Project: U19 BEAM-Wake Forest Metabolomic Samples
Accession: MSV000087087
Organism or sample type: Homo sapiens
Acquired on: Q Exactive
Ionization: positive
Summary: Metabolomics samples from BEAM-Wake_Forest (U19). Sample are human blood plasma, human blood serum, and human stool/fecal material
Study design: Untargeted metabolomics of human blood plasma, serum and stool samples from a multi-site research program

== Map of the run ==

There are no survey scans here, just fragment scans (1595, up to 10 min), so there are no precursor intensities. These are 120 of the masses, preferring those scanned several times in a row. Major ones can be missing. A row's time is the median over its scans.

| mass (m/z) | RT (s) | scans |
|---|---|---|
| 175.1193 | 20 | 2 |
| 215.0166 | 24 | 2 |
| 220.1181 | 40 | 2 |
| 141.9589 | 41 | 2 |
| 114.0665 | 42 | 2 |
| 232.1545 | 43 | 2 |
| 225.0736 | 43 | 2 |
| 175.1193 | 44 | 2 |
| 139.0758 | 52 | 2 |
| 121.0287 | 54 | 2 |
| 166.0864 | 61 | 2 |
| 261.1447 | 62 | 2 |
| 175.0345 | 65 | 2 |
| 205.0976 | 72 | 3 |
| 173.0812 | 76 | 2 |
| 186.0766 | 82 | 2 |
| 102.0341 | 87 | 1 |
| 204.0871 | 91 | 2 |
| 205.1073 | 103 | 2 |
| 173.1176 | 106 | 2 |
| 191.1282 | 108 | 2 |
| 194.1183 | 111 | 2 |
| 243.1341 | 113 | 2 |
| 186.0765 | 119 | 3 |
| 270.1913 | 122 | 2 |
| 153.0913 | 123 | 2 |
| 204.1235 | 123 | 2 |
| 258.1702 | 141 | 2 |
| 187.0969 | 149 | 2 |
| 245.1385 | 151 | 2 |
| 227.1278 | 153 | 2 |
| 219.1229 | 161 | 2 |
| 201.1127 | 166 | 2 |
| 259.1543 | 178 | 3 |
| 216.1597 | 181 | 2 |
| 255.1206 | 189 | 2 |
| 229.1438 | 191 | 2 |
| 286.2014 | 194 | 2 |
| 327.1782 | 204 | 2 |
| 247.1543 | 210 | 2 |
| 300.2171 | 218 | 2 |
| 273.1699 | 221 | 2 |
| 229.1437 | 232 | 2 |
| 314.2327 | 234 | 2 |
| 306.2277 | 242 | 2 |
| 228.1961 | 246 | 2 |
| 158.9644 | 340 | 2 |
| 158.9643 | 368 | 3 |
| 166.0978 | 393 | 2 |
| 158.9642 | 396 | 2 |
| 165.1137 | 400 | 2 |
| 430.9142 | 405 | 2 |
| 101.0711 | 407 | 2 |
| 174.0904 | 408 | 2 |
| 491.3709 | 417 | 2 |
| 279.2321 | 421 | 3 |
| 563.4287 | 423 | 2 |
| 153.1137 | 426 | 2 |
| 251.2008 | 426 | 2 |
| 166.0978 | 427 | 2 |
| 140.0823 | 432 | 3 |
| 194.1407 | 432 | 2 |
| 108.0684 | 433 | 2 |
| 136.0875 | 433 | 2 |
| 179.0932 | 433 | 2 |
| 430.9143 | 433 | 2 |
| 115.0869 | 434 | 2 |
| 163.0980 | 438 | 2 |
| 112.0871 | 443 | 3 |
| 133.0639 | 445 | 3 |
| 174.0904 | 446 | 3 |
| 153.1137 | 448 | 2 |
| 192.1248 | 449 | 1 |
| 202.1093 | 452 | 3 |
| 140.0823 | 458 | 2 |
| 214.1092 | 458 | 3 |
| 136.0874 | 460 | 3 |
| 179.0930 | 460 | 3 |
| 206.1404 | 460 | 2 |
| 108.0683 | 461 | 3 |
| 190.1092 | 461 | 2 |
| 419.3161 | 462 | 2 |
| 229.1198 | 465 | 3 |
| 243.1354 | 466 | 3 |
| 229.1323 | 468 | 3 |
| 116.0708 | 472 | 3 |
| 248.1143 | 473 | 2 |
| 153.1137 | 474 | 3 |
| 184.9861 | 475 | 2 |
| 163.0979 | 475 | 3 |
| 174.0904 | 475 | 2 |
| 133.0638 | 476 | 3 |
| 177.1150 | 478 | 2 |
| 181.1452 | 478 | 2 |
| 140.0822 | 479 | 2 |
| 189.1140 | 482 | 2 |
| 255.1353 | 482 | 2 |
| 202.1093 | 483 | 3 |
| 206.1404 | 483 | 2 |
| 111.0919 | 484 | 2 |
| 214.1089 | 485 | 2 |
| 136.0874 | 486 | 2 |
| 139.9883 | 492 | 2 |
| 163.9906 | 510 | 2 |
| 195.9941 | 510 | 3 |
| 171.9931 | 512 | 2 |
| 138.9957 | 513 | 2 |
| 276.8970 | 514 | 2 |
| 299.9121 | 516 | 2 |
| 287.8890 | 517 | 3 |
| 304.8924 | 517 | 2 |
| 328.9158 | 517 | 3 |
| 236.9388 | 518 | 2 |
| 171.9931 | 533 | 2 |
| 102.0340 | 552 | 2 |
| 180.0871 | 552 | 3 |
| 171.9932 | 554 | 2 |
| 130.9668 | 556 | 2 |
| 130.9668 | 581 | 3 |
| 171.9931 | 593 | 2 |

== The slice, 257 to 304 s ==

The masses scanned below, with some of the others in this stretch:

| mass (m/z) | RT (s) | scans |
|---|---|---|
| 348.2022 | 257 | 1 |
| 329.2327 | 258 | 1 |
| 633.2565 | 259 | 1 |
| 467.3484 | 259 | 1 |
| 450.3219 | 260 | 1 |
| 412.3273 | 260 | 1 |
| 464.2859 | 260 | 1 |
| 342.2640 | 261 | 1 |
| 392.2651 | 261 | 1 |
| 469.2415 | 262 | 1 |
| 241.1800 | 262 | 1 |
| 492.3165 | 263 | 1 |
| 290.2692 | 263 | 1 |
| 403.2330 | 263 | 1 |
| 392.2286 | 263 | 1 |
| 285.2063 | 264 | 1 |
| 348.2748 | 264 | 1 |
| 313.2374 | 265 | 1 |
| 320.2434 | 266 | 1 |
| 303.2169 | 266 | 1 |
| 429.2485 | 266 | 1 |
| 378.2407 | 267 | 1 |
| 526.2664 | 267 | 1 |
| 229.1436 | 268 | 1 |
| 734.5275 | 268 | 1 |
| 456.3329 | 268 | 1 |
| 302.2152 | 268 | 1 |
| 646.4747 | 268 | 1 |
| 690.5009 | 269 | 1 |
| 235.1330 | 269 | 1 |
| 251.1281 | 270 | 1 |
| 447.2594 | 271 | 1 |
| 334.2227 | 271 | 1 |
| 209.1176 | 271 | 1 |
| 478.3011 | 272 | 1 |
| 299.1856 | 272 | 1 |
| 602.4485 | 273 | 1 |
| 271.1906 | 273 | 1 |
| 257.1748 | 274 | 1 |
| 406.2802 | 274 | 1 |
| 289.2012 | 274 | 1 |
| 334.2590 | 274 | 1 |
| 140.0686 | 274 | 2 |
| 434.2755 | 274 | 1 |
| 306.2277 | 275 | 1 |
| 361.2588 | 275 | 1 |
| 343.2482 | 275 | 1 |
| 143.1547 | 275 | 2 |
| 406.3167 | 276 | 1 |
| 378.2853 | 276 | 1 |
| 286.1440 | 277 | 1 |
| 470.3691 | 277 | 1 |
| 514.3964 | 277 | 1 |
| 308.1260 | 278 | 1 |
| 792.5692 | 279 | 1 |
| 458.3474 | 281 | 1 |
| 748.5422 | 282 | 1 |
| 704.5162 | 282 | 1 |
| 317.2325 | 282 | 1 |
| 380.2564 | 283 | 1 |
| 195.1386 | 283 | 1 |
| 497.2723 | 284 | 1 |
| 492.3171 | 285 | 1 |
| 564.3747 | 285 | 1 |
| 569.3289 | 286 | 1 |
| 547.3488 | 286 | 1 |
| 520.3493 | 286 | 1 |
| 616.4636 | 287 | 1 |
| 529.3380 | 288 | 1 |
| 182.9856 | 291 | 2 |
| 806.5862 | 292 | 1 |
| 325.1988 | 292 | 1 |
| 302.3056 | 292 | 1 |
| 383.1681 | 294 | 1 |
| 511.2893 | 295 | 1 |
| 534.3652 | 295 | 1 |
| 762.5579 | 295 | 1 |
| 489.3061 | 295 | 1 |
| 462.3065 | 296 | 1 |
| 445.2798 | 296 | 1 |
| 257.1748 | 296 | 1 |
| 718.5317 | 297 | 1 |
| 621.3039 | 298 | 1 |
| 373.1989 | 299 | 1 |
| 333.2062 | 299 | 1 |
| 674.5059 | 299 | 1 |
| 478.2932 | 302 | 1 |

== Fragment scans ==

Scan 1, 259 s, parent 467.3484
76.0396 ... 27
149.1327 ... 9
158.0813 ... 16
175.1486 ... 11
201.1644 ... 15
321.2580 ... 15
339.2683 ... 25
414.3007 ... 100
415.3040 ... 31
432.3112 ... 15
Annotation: Likely Glycoursodeoxycholic acid, CC(CCC(=O)NCC(=O)O)C1CCC2C3C(O)CC4CC(O)CCC4(C)C3CCC12C or a close isomer (C26H43NO5, [M+NH4]+). Estimated probability 0.84.
Fragment ions:
- 432.3112 C26H42NO4+ loss of H2O + NH3
- 414.3007 C26H40NO3+ loss of 2 H2O + NH3
- 339.2683 C24H35O+
- 321.2580 C24H33+
- 201.1644 C15H21+
- 175.1486 C13H19+
- 158.0813 C7H12NO3+
- 149.1327 C11H17+
- 76.0396 C2H6NO2+

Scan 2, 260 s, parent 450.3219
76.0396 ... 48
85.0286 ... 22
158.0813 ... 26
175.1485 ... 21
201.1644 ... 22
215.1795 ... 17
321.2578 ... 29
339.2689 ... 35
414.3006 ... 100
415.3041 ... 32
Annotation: Elutes with scan 1, and together they fit one molecule, C26H43NO5, as [M+NH4]+ there and [M+H]+ here. C26H43NO5, [M+H]+: Glycoursodeoxycholic acid or an isomer (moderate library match). CC(CCC(=O)NCC(=O)O)C1CCC2C3C(O)CC4CC(O)CCC4(C)C3CCC12C Ambiguous: glycodeoxycholic acid (CC(CCC(=O)NCC(=O)O)C1CCC2C3CCC4CC(O)CCC4(C)C3CC(O)C12C) fits too.
Fragment ions:
- 414.3006 C26H40NO3+ loss of 2 H2O
- 339.2689 C24H35O+
- 321.2578 C24H33+
- 215.1795 C16H23+
- 201.1644 C15H21+
- 175.1485 C13H19+
- 158.0813 C7H12NO3+
- 76.0396 C2H6NO2+

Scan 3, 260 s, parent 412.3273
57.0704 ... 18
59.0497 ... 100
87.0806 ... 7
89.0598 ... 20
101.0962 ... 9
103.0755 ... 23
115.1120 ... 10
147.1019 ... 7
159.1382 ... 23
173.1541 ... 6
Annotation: Likely formula C20H42O7 ([M+NH4]+, ion C20H46NO7+). Estimated probability 0.96. Class: Organooxygen compounds.
Fragment ions:
- 173.1541 C10H21O2+
- 159.1382 C9H19O2+
- 147.1019 C7H15O3+
- 115.1120 C7H15O+
- 103.0755 C5H11O2+
- 101.0962 C6H13O+
- 89.0598 C4H9O2+
- 87.0806 C5H11O+
- 59.0497 C3H7O+
- 57.0704 C4H9+

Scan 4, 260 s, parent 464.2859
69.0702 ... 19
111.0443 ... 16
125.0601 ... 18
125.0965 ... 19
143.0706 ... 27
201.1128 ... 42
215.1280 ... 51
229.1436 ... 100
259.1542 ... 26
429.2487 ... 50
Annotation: Likely formula C22H38O9 ([M+NH4]+, ion C22H42NO9+). Estimated probability 0.91.
Fragment ions:
- 429.2487 C22H37O8+ loss of H2O + NH3
- 259.1542 C13H23O5+
- 229.1436 C12H21O4+
- 215.1280 C11H19O4+
- 201.1128 C10H17O4+
- 143.0706 C7H11O3+
- 125.0965 C8H13O+
- 125.0601 C7H9O2+
- 111.0443 C6H7O2+
- 69.0702 C5H9+

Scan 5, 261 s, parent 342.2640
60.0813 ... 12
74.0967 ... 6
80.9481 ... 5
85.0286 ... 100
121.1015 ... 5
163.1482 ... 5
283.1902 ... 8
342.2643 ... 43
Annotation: Fragments are those of a acylcarnitine. Mass fits CAR 12:1, C19H35NO4, as [M+H]+.
Fragment ions:
- 342.2643 C19H36NO4+ precursor
- 283.1902 C16H27O4+ loss of C3H9N
- 163.1482 C12H19+
- 121.1015 C9H13+
- 85.0286 C4H5O2+
- 74.0967 C4H12N+
- 60.0813 C3H10N+

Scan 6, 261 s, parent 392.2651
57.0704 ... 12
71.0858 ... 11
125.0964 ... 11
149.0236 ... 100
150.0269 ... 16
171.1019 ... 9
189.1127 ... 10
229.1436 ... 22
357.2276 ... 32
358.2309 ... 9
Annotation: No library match. No formula scored well. Precursor loses H2O + NH3 to 357.2276. Fragments with one fitting formula: 171.1019 C9H15O3+, 125.0964 C8H13O+, 71.0858 C5H11+, 57.0704 C4H9+.

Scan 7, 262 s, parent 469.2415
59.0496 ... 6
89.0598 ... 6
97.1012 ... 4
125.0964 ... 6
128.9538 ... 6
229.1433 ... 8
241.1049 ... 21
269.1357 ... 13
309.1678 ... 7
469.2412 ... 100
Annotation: Comes out with scan 4, and the two masses fit one molecule, C22H38O9, as [M+NH4]+ there and [M+Na]+ here. So this ion is probably C22H38NaO9+.
Fragment ions:
- 469.2412 C22H38NaO9+ precursor
- 309.1678 C15H26NaO5+
- 269.1357 C12H22NaO5+
- 241.1049 C10H18NaO5+
- 229.1433 C12H21O4+
- 125.0964 C8H13O+
- 97.1012 C7H13+
- 89.0598 C4H9O2+
- 59.0496 C3H7O+

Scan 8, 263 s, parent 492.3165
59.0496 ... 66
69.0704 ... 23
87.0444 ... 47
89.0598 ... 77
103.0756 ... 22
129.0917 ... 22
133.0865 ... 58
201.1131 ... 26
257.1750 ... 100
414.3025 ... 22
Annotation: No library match. Tentative formulas, best first: C24H46NO9+, score 0.61. Under C24H46NO9+: fragment formulas: 257.1750 C14H25O4+, 201.1131 C10H17O4+, 133.0865 C6H13O3+, 129.0917 C7H13O2+, 103.0756 C5H11O2+, 89.0598 C4H9O2+, 87.0444 C4H7O2+, 69.0704 C5H9+, 59.0496 C3H7O+.

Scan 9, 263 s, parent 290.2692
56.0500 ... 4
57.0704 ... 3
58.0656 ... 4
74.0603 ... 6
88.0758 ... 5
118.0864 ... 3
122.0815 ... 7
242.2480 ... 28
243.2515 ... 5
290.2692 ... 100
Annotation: Likely formula C16H35NO3 ([M+H]+, ion C16H36NO3+). Estimated probability 0.90.
Fragment ions:
- 290.2692 C16H36NO3+ precursor
- 242.2480 C15H32NO+ loss of CH4O2
- 122.0815 C4H12NO3+
- 118.0864 C5H12NO2+
- 88.0758 C4H10NO+
- 74.0603 C3H8NO+
- 58.0656 C3H8N+
- 57.0704 C4H9+
- 56.0500 C3H6N+
Structure candidates for C16H35NO3 [M+H]+, most likely first:
- N,N-bis(2-hydroxyethyl)dodecan-1-amine oxide, CCCCCCCCCCCC[N+]([O-])(CCO)CCO (49%)
- something else (51%)

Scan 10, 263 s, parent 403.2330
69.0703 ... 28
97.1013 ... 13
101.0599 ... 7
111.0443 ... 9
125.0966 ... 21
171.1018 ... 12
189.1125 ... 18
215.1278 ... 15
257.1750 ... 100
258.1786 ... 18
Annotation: Likely formula C20H34O8 ([M+H]+, ion C20H35O8+). Estimated probability 0.97.
Fragment ions:
- 257.1750 C14H25O4+
- 215.1278 C11H19O4+
- 189.1125 C9H17O4+
- 171.1018 C9H15O3+
- 125.0966 C8H13O+
- 111.0443 C6H7O2+
- 101.0599 C5H9O2+
- 97.1013 C7H13+
- 69.0703 C5H9+
Structure candidates for C20H34O8 [M+H]+, most likely first:
- CC(C)(COC(=O)CCCCCCCC(=O)O)COC(=O)CCCCC(=O)O (in silico) (18%)
- something else (82%)

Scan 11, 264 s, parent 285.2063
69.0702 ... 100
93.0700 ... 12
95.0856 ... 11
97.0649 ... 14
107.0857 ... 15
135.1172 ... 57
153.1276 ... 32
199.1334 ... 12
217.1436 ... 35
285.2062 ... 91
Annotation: The ion is C16H29O4+. Estimated probability 0.99.
Fragment ions:
- 285.2062 C16H29O4+ precursor
- 217.1436 C11H21O4+ loss of C5H8
- 199.1334 C11H19O3+ loss of C5H10O
- 153.1276 C10H17O+
- 135.1172 C10H15+
- 107.0857 C8H11+
- 97.0649 C6H9O+
- 95.0856 C7H11+
- 93.0700 C7H9+
- 69.0702 C5H9+

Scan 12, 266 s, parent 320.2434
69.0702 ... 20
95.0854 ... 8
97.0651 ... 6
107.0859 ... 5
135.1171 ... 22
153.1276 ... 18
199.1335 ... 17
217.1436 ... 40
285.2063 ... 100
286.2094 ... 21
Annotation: Likely formula C16H30O5 ([M+NH4]+, ion C16H34NO5+). Estimated probability 0.99.
Fragment ions:
- 285.2063 C16H29O4+ loss of H2O + NH3
- 217.1436 C11H21O4+
- 153.1276 C10H17O+
- 135.1171 C10H15+
- 107.0859 C8H11+
- 97.0651 C6H9O+
- 95.0854 C7H11+
- 69.0702 C5H9+

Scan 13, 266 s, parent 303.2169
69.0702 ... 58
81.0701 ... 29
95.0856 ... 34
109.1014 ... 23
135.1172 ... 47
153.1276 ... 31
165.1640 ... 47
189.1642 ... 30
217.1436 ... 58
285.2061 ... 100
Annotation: Elutes with scan 12, and the two masses fit one molecule, C16H30O5, as [M+NH4]+ there and [M+H]+ here. The ion is then C16H31O5+.
Fragment ions:
- 285.2061 C16H29O4+ loss of H2O
- 217.1436 C11H21O4+ loss of C5H10O
- 189.1642 C14H21+
- 165.1640 C12H21+
- 153.1276 C10H17O+
- 135.1172 C10H15+
- 109.1014 C8H13+
- 95.0856 C7H11+
- 81.0701 C6H9+
- 69.0702 C5H9+
Structure candidates for C16H30O5 [M+H]+, most likely first:
- CC(C)(CO)COC(=O)CCCCCCCCCC(=O)O (in silico) (7%)
- Ochracine E, C=C(CCC(O)COC(C)=O)C(C)(C)CCC(O)C(C)O (7%)
- something else (86%)

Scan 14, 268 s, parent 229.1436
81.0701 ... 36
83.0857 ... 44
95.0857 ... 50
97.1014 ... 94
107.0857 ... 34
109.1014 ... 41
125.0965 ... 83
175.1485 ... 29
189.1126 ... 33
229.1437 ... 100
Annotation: The ion is C12H21O4+. Estimated probability 0.98.
Fragment ions:
- 229.1437 C12H21O4+ precursor
- 189.1126 C9H17O4+ loss of C3H4
- 125.0965 C8H13O+
- 109.1014 C8H13+
- 107.0857 C8H11+
- 97.1014 C7H13+
- 95.0857 C7H11+
- 83.0857 C6H11+
- 81.0701 C6H9+
Structure candidates for C12H20O4 [M+H]+, most likely first:
- 2-methyl-1,4-dioxacyclotridecane-5,13-dione, CC1COC(=O)CCCCCCCC(=O)O1 (11%)
- 1,5-dioxacyclotetradecane-6,14-dione, O=C1CCCCCCCC(=O)OCCCO1 (11%)
- something else (78%)

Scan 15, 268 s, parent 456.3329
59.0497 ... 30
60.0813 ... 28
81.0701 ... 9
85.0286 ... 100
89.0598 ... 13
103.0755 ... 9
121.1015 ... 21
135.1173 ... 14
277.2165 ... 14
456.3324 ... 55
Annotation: Level 3: CAR 18:2;O2 | C25H45NO6 | [M+H]+.
Fragment ions:
- 456.3324 C25H46NO6+ precursor
- 277.2165 C18H29O2+
- 135.1173 C10H15+
- 121.1015 C9H13+
- 103.0755 C5H11O2+
- 85.0286 C4H5O2+
- 81.0701 C6H9+
- 60.0813 C3H10N+
- 59.0497 C3H7O+

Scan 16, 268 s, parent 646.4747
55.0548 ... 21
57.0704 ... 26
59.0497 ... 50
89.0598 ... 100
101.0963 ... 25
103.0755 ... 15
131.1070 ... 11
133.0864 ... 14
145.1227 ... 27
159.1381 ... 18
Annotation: Likely formula C31H64O12 ([M+NH4]+, ion C31H68NO12+). Estimated probability 1.00. Class: Organooxygen compounds.
Fragment ions:
- 159.1381 C9H19O2+
- 145.1227 C8H17O2+
- 133.0864 C6H13O3+
- 131.1070 C7H15O2+
- 103.0755 C5H11O2+
- 101.0963 C6H13O+
- 89.0598 C4H9O2+
- 59.0497 C3H7O+
- 57.0704 C4H9+
- 55.0548 C4H7+

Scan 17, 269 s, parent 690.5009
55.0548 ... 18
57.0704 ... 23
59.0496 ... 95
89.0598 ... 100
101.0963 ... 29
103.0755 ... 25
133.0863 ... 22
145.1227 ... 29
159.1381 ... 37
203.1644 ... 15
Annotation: Likely formula C33H68O13 ([M+NH4]+, ion C33H72NO13+). Estimated probability 0.98.
Fragment ions:
- 203.1644 C11H23O3+
- 159.1381 C9H19O2+
- 145.1227 C8H17O2+
- 133.0863 C6H13O3+
- 103.0755 C5H11O2+
- 101.0963 C6H13O+
- 89.0598 C4H9O2+
- 59.0496 C3H7O+
- 57.0704 C4H9+
- 55.0548 C4H7+

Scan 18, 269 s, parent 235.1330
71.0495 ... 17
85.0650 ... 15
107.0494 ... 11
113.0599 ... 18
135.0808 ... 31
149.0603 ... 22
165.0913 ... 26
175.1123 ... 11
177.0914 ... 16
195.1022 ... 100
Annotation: Likely formula C14H18O3 ([M+H]+, ion C14H19O3+). Estimated probability 0.92.
Fragment ions:
- 195.1022 C11H15O3+ loss of C3H4
- 177.0914 C11H13O2+ loss of C3H6O
- 175.1123 C12H15O+ loss of C2H4O2
- 165.0913 C10H13O2+ loss of C4H6O
- 149.0603 C9H9O2+ loss of C5H10O
- 135.0808 C9H11O+
- 113.0599 C6H9O2+
- 107.0494 C7H7O+
- 85.0650 C5H9O+
- 71.0495 C4H7O+

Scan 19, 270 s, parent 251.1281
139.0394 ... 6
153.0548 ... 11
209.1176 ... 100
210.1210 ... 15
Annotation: The ion is C14H19O4+. Estimated probability 1.00.
Fragment ions:
- 209.1176 C12H17O3+ loss of C2H2O
- 153.0548 C8H9O3+ loss of C6H10O
- 139.0394 C7H7O3+
Structure candidates, most likely first:
- CCCCCc1oc(CCC(=O)O)c(C(=O)O)c1C as [M+H-H2O]+ (12%)
- (7-methoxy-2,2-dimethyl-3,4-dihydrochromen-6-yl) acetate, COc1cc2c(cc1OC(C)=O)CCC(C)(C)O2 as [M+H]+ (10%)
- something else (78%)

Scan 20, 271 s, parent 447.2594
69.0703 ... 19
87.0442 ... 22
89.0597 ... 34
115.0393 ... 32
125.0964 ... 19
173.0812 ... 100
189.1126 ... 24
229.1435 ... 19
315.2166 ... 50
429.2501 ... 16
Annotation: Likely formula C22H38O9 ([M+H]+, ion C22H39O9+). Estimated probability 0.93.
Fragment ions:
- 429.2501 C22H37O8+ loss of H2O
- 315.2166 C17H31O5+
- 229.1435 C12H21O4+
- 189.1126 C9H17O4+
- 173.0812 C8H13O4+
- 125.0964 C8H13O+
- 115.0393 C5H7O3+
- 89.0597 C4H9O2+
- 87.0442 C4H7O2+
- 69.0703 C5H9+

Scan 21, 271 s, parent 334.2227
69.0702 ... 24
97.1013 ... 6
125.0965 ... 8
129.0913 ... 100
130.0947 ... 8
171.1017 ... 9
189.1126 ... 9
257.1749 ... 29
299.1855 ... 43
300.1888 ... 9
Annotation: Likely formula C16H28O6 ([M+NH4]+, ion C16H32NO6+). Estimated probability 1.00. Class: Fatty Acyls.
Fragment ions:
- 299.1855 C16H27O5+ loss of H2O + NH3
- 257.1749 C14H25O4+ loss of C2H7NO2
- 189.1126 C9H17O4+
- 171.1017 C9H15O3+
- 129.0913 C7H13O2+
- 125.0965 C8H13O+
- 97.1013 C7H13+
- 69.0702 C5H9+
Structure candidates for C16H28O6 [M+NH4]+, most likely first:
- CC(=O)OCC(C)(C)COC(=O)CCCCCCCC(=O)O (in silico) (20%)
- something else (80%)

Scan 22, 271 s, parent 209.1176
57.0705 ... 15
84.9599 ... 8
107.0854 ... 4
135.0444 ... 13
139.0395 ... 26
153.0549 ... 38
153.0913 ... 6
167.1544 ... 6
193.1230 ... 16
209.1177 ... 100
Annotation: The ion is C12H17O3+. Estimated probability 0.98.
Fragment ions:
- 209.1177 C12H17O3+ precursor
- 153.0913 C9H13O2+ loss of C3H4O
- 153.0549 C8H9O3+ loss of C4H8
- 139.0395 C7H7O3+ loss of C5H10
- 135.0444 C8H7O2+ loss of C4H10O
- 107.0854 C8H11+
- 57.0705 C4H9+

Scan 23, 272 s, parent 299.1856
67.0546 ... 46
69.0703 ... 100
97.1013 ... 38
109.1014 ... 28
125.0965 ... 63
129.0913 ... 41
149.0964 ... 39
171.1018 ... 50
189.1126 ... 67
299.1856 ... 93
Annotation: Appears at about the same time as scan 21, and together they fit one molecule, C16H28O6, as [M+NH4]+ there and [M+H-H2O]+ here. So this ion is probably C16H27O5+.
Fragment ions:
- 299.1856 C16H27O5+ precursor
- 189.1126 C9H17O4+
- 171.1018 C9H15O3+
- 149.0964 C10H13O+
- 129.0913 C7H13O2+
- 125.0965 C8H13O+
- 109.1014 C8H13+
- 97.1013 C7H13+
- 69.0703 C5H9+
- 67.0546 C5H7+

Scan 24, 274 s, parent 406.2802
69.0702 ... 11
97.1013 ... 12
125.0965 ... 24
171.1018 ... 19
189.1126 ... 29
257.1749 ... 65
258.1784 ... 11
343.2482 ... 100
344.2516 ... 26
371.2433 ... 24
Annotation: Best ion formula, uncertain: C20H40NO7+. Estimated probability 0.80.
Fragment ions:
- 371.2433 C20H35O6+ loss of H2O + NH3
- 343.2482 C19H35O5+ loss of CH5NO2
- 257.1749 C14H25O4+
- 189.1126 C9H17O4+
- 171.1018 C9H15O3+
- 125.0965 C8H13O+
- 97.1013 C7H13+
- 69.0702 C5H9+

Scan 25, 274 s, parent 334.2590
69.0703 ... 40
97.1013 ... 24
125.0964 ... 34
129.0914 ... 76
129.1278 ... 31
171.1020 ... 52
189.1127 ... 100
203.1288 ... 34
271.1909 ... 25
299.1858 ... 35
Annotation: Likely formula C17H32O5 ([M+NH4]+, ion C17H36NO5+). Estimated probability 0.90.
Fragment ions:
- 271.1909 C15H27O4+
- 203.1288 C10H19O4+
- 189.1127 C9H17O4+
- 171.1020 C9H15O3+
- 129.1278 C8H17O+
- 129.0914 C7H13O2+
- 125.0964 C8H13O+
- 97.1013 C7H13+
- 69.0703 C5H9+

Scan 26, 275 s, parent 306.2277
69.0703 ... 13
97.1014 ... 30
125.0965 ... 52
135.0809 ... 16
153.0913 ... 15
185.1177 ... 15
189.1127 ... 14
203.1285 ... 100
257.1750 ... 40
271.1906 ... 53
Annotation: Likely formula C15H28O5 ([M+NH4]+, ion C15H32NO5+). Estimated probability 1.00.
Fragment ions:
- 271.1906 C15H27O4+ loss of H2O + NH3
- 257.1750 C14H25O4+
- 203.1285 C10H19O4+
- 189.1127 C9H17O4+
- 153.0913 C9H13O2+
- 135.0809 C9H11O+
- 125.0965 C8H13O+
- 97.1014 C7H13+
- 69.0703 C5H9+
Structure candidates for C15H28O5 [M+NH4]+, most likely first:
- COC(=O)CCCCCCCC(=O)OCC(C)(C)CO (in silico) (12%)
- neopentyl glycol sebacate, CC(C)(CO)COC(=O)CCCCCCCCC(=O)O (9%)
- something else (79%)

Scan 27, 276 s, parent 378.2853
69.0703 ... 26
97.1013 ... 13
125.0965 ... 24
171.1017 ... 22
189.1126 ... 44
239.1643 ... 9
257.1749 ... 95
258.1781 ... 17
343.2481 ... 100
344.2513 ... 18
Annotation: Likely formula C19H36O6 ([M+NH4]+, ion C19H40NO6+). Estimated probability 0.99.
Fragment ions:
- 343.2481 C19H35O5+ loss of H2O + NH3
- 189.1126 C9H17O4+
- 171.1017 C9H15O3+
- 125.0965 C8H13O+
- 97.1013 C7H13+
- 69.0703 C5H9+
Structure candidates for C19H36O6 [M+NH4]+, most likely first:
- CC(C)(CO)COC(=O)CCCCCCCC(=O)OCC(C)(C)CO (in silico) (19%)
- bis(5-hydroxypentyl) nonanedioate, O=C(CCCCCCCC(=O)OCCCCCO)OCCCCCO (4%)
- something else (77%)

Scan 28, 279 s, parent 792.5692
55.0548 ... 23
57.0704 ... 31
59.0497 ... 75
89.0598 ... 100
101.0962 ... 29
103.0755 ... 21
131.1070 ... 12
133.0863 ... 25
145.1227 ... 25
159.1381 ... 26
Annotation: Best ion formula, uncertain: C38H82NO15+. Estimated probability 0.76.
Fragment ions:
- 159.1381 C9H19O2+
- 145.1227 C8H17O2+
- 133.0863 C6H13O3+
- 131.1070 C7H15O2+
- 103.0755 C5H11O2+
- 101.0962 C6H13O+
- 89.0598 C4H9O2+
- 59.0497 C3H7O+
- 57.0704 C4H9+
- 55.0548 C4H7+

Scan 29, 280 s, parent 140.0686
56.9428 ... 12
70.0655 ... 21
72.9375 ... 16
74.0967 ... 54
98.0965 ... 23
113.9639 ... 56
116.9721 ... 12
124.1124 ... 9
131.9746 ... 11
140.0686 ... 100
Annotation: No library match. No formula scored well. Fragments with one fitting formula: 70.0655 C4H8N+. Commonly read as 70.0655 (proline immonium), though other structures fit.

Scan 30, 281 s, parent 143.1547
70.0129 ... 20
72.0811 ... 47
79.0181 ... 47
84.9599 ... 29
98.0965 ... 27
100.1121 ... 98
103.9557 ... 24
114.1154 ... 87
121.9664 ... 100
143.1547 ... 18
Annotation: Likely formula C8H18N2 ([M+H]+, ion C8H19N2+). Much of the strong signal is not assigned to this ion.

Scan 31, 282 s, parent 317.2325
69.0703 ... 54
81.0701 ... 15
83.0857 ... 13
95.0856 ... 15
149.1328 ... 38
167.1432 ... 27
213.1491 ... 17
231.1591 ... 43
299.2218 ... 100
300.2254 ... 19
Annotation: Likely formula C17H32O5 ([M+H]+, ion C17H33O5+). Estimated probability 0.98.
Fragment ions:
- 299.2218 C17H31O4+ loss of H2O
- 231.1591 C12H23O4+ loss of C5H10O
- 213.1491 C12H21O3+
- 167.1432 C11H19O+
- 149.1328 C11H17+
- 95.0856 C7H11+
- 83.0857 C6H11+
- 81.0701 C6H9+
- 69.0703 C5H9+
Structure candidates for C17H32O5 [M+H]+, most likely first:
- CC(C)(CO)COC(=O)CCCCCCCCCCC(=O)O (in silico) (21%)
- 12-(5-hydroxypentoxy)-12-oxododecanoic acid, O=C(O)CCCCCCCCCCC(=O)OCCCCCO (5%)
- something else (74%)

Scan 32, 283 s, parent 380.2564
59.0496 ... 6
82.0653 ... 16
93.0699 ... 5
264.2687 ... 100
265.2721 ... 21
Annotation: Likely the lipid SPBP 18:1;O2 (C18H38NO5P, [M+H]+). Much of the strong signal is not assigned to this ion.

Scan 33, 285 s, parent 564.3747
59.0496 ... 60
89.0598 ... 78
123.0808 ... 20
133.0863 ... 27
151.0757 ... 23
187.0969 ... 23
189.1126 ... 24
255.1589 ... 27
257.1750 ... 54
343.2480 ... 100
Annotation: Likely formula C28H50O10 ([M+NH4]+, ion C28H54NO10+). Estimated probability 0.90.
Fragment ions:
- 343.2480 C19H35O5+
- 257.1750 C14H25O4+
- 255.1589 C14H23O4+
- 189.1126 C9H17O4+
- 187.0969 C9H15O4+
- 151.0757 C9H11O2+
- 133.0863 C6H13O3+
- 123.0808 C8H11O+
- 89.0598 C4H9O2+
- 59.0496 C3H7O+

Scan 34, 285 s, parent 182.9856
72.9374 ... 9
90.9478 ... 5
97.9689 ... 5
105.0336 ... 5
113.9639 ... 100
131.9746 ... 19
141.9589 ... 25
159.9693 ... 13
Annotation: Reads as inorganic or metal-containing ion. Estimated probability 0.80.

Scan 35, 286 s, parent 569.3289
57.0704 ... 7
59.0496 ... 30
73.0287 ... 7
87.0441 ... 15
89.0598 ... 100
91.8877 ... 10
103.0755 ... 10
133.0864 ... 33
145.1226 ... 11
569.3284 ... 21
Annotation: Elutes with scan 33, and the two masses fit one molecule, C28H50O10, as [M+NH4]+ there and [M+Na]+ here. The ion is then C28H50NaO10+.
Fragment ions:
- 569.3284 C28H50NaO10+ precursor
- 145.1226 C8H17O2+
- 133.0864 C6H13O3+
- 103.0755 C5H11O2+
- 89.0598 C4H9O2+
- 87.0441 C4H7O2+
- 73.0287 C3H5O2+
- 59.0496 C3H7O+
- 57.0704 C4H9+

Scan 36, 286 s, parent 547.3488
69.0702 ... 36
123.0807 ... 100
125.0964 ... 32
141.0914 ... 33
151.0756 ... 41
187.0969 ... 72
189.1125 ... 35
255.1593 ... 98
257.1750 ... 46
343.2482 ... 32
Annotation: Appears at about the same time as scan 33, and together they fit one molecule, C28H50O10, as [M+NH4]+ there and [M+H]+ here. The ion is then C28H51O10+.
Fragment ions:
- 343.2482 C19H35O5+
- 257.1750 C14H25O4+
- 255.1593 C14H23O4+
- 189.1125 C9H17O4+
- 187.0969 C9H15O4+
- 151.0756 C9H11O2+
- 141.0914 C8H13O2+
- 125.0964 C8H13O+
- 123.0807 C8H11O+
- 69.0702 C5H9+

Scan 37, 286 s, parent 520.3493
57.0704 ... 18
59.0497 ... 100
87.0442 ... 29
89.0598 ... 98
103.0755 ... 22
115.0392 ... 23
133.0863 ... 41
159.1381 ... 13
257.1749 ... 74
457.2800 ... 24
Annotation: Best ion formula, uncertain: C26H50NO9+. This spectrum alone may not be enough to confirm it. Estimated probability 0.60.
Fragment ions:
- 457.2800 C24H41O8+
- 257.1749 C14H25O4+
- 159.1381 C9H19O2+
- 133.0863 C6H13O3+
- 115.0392 C5H7O3+
- 103.0755 C5H11O2+
- 89.0598 C4H9O2+
- 87.0442 C4H7O2+
- 59.0497 C3H7O+
- 57.0704 C4H9+

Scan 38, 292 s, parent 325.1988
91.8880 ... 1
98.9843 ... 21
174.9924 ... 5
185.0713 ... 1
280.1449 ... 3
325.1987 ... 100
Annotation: Likely formula C16H30O5 ([M+Na]+, ion C16H30NaO5+). This ion alone may not settle the call. Estimated probability 0.92.

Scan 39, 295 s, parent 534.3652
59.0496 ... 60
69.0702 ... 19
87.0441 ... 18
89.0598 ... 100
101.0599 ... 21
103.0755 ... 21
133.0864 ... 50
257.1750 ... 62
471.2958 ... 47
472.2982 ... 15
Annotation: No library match. Tentative formulas, best first: C27H52NO9+, score 0.27. Fragments with one fitting formula: 133.0864 C6H13O3+, 103.0755 C5H11O2+, 101.0599 C5H9O2+, 89.0598 C4H9O2+, 87.0441 C4H7O2+, 69.0702 C5H9+, 59.0496 C3H7O+. Commonly read as 133.0864 (polyethylene glycol unit), 89.0598 (polyethylene glycol unit), though other structures fit.

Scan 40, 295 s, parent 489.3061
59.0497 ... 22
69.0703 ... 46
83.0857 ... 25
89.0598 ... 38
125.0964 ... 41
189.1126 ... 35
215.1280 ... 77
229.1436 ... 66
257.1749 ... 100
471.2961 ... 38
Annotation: Likely formula C25H44O9 ([M+H]+, ion C25H45O9+). Estimated probability 0.94.
Fragment ions:
- 471.2961 C25H43O8+ loss of H2O
- 257.1749 C14H25O4+
- 229.1436 C12H21O4+
- 215.1280 C11H19O4+
- 189.1126 C9H17O4+
- 125.0964 C8H13O+
- 89.0598 C4H9O2+
- 83.0857 C6H11+
- 69.0703 C5H9+
- 59.0497 C3H7O+

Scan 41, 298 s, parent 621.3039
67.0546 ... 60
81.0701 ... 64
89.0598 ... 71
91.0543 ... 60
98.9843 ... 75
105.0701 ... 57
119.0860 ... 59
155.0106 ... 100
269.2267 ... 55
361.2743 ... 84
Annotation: A weak lead: LPI 20:4, C29H49O12P, [M+H]+. Estimated probability 0.63.
Fragment ions:
- 361.2743 C23H37O3+
- 269.2267 C20H29+
- 155.0106 C3H8O5P+
- 119.0860 C9H11+
- 105.0701 C8H9+
- 98.9843 H4O4P+
- 91.0543 C7H7+
- 89.0598 C4H9O2+
- 81.0701 C6H9+
- 67.0546 C5H7+

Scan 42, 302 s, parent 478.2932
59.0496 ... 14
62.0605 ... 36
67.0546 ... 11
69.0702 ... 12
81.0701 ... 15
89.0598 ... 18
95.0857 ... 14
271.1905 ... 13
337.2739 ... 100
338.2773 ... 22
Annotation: [M+H]+ of LPE 18:2, C23H44NO7P (rule-based lipid annotation).
Fragment ions:
- 337.2739 C21H37O3+
- 271.1905 C15H27O4+
- 95.0857 C7H11+
- 89.0598 C4H9O2+
- 81.0701 C6H9+
- 69.0702 C5H9+
- 67.0546 C5H7+
- 62.0605 C2H8NO+
- 59.0496 C3H7O+

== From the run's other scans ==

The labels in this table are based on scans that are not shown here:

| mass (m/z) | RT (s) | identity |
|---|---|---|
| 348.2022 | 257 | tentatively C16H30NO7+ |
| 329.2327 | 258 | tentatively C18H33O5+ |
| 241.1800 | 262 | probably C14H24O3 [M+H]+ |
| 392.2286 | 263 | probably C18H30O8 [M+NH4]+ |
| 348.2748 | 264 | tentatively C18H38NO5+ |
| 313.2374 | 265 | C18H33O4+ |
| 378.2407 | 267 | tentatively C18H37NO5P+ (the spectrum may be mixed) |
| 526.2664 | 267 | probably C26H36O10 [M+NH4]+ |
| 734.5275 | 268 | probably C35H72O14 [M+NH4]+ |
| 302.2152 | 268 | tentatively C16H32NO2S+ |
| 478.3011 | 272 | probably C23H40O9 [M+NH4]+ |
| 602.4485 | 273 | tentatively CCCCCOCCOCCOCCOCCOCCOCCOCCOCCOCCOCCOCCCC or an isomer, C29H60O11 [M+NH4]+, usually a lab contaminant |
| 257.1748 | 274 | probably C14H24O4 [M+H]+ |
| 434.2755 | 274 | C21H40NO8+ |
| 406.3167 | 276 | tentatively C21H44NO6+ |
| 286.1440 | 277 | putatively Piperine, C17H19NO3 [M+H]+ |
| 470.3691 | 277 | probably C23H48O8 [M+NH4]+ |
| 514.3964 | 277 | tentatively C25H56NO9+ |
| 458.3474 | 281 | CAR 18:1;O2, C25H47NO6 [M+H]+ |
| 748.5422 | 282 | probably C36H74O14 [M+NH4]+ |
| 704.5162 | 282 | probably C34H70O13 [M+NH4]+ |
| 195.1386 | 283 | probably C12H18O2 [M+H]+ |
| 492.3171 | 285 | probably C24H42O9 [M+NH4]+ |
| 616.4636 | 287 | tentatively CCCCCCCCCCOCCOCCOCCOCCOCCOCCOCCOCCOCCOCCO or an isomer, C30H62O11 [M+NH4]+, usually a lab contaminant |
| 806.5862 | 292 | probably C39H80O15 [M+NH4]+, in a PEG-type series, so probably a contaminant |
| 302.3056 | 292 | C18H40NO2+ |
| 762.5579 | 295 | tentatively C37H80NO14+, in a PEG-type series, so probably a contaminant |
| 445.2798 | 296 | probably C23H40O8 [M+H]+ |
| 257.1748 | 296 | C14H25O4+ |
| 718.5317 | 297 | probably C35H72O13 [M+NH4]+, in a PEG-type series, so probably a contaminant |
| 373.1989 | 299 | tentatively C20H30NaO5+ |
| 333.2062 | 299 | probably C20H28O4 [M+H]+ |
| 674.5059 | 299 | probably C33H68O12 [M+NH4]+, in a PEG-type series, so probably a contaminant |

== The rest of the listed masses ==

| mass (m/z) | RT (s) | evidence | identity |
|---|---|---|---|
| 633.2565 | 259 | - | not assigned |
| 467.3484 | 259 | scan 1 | likely Glycoursodeoxycholic acid or an isomer, C26H43NO5 [M+NH4]+ |
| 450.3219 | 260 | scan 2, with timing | probably [M+H]+ of the molecule that gives 467.3484 (likely Glycoursodeoxycholic acid or an isomer) |
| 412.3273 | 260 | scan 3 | probably C20H42O7 [M+NH4]+ |
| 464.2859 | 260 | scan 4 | probably C22H38O9 [M+NH4]+ |
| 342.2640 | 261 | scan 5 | CAR 12:1, C19H35NO4 [M+H]+ |
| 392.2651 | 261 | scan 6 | not assigned |
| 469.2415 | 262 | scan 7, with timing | probably [M+Na]+ of the molecule that gives 464.2859 (C22H38O9) |
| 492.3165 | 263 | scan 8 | not assigned |
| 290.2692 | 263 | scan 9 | probably C16H35NO3 [M+H]+ |
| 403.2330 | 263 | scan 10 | probably C20H34O8 [M+H]+ |
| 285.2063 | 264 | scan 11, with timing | probably [M+H-H2O]+ of the molecule that gives 303.2169 (C16H30O5) |
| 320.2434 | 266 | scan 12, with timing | probably [M+NH4]+ of the molecule that gives 303.2169 (C16H30O5) |
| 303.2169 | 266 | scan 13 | probably C16H30O5 [M+H]+ |
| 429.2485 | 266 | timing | probably [M+H-H2O]+ of the molecule that gives 447.2594 (C22H38O9) |
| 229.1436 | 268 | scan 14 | C12H21O4+ |
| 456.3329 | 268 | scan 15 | CAR 18:2;O2, C25H45NO6 [M+H]+ |
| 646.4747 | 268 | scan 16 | probably C31H64O12 [M+NH4]+ |
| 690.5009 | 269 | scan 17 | probably C33H68O13 [M+NH4]+ |
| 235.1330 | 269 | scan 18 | probably C14H18O3 [M+H]+ |
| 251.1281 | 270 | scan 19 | C14H19O4+ |
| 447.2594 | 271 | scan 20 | probably C22H38O9 [M+H]+ |
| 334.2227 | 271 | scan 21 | probably C16H28O6 [M+NH4]+ |
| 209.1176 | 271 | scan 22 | C12H17O3+ |
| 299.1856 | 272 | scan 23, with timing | probably [M+H-H2O]+ of the molecule that gives 334.2227 (C16H28O6) |
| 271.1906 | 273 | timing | probably [M+H-H2O]+ of the molecule that gives 306.2277 (C15H28O5) |
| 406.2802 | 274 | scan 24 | tentatively C20H40NO7+ |
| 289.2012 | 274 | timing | probably [M+H]+ of the molecule that gives 306.2277 (C15H28O5) |
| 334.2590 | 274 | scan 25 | probably C17H32O5 [M+NH4]+ |
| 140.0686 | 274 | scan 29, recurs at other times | not assigned (perhaps background, or a peak's tail) |
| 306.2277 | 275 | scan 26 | probably C15H28O5 [M+NH4]+ |
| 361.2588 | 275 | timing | probably [M+H]+ of the molecule that gives 378.2853 (C19H36O6) |
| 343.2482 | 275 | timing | probably [M+H-H2O]+ of the molecule that gives 378.2853 (C19H36O6) |
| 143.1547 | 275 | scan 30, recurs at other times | probably C8H18N2 [M+H]+ (the spectrum may be mixed) (perhaps background, or a peak's tail) |
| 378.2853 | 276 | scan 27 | probably C19H36O6 [M+NH4]+ |
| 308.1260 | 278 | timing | probably [M+Na]+ of the molecule that gives 286.1440 (putatively Piperine) |
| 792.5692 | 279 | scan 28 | tentatively C38H82NO15+ |
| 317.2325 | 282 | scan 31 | probably C17H32O5 [M+H]+ |
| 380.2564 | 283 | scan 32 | likely SPBP 18:1;O2, C18H38NO5P [M+H]+ (the spectrum may be mixed) |
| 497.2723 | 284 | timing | probably [M+Na]+ of the molecule that gives 492.3171 (C24H42O9) |
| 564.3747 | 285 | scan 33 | probably C28H50O10 [M+NH4]+ |
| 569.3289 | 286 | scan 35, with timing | probably [M+Na]+ of the molecule that gives 564.3747 (C28H50O10) |
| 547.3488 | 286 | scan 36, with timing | probably [M+H]+ of the molecule that gives 564.3747 (C28H50O10) |
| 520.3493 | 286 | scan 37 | tentatively C26H50NO9+ |
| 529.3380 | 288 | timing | probably [M+H-H2O]+ of the molecule that gives 564.3747 (C28H50O10) |
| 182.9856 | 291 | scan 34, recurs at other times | probably an inorganic or metal-containing ion (perhaps background, or a peak's tail) |
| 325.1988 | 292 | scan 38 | probably C16H30O5 [M+Na]+ |
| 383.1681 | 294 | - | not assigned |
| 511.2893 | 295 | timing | probably [M+Na]+ of the molecule that gives 489.3061 (C25H44O9) |
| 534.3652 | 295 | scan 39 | not assigned |
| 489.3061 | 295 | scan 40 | probably C25H44O9 [M+H]+ |
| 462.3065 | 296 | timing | probably [M+NH4]+ of the molecule that gives 445.2798 (C23H40O8) |
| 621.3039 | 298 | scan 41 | tentatively LPI 20:4, C29H49O12P [M+H]+ |
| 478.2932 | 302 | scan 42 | LPE 18:2, C23H44NO7P [M+H]+ |

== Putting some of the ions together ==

- At 259 s, 2 masses probably come from one molecule, likely Glycoursodeoxycholic acid or an isomer (C26H43NO5): 467.3484 [M+NH4]+ and 450.3219 [M+H]+.
- At 260 s, 2 masses probably come from one molecule, C22H38O9: 464.2859 [M+NH4]+ and 469.2415 [M+Na]+.
- At 266 s, 3 masses probably come from one molecule, C16H30O5: 303.2169 [M+H]+, 320.2434 [M+NH4]+ and 285.2063 [M+H-H2O]+.
- At 271 s, 2 masses probably come from one molecule, C22H38O9: 447.2594 [M+H]+ and 429.2485 [M+H-H2O]+.
- At 271 s, 2 masses probably come from one molecule, C16H28O6: 334.2227 [M+NH4]+ and 299.1856 [M+H-H2O]+.
- At 275 s, 3 masses probably come from one molecule, C15H28O5: 306.2277 [M+NH4]+, 289.2012 [M+H]+ and 271.1906 [M+H-H2O]+.
- At 276 s, 3 masses probably come from one molecule, C19H36O6: 378.2853 [M+NH4]+, 361.2588 [M+H]+ and 343.2482 [M+H-H2O]+.
- At 277 s, 2 masses probably come from one molecule, putatively Piperine (C17H19NO3): 286.1440 [M+H]+ and 308.1260 [M+Na]+.
- At 285 s, 2 masses probably come from one molecule, C24H42O9: 492.3171 [M+NH4]+ and 497.2723 [M+Na]+.
- At 285 s, 4 masses probably come from one molecule, C28H50O10: 564.3747 [M+NH4]+, 547.3488 [M+H]+, 569.3289 [M+Na]+ and 529.3380 [M+H-H2O]+.
- At 295 s, 2 masses probably come from one molecule, C25H44O9: 489.3061 [M+H]+ and 511.2893 [M+Na]+.
- At 296 s, 2 masses probably come from one molecule, C23H40O8: 445.2798 [M+H]+ and 462.3065 [M+NH4]+.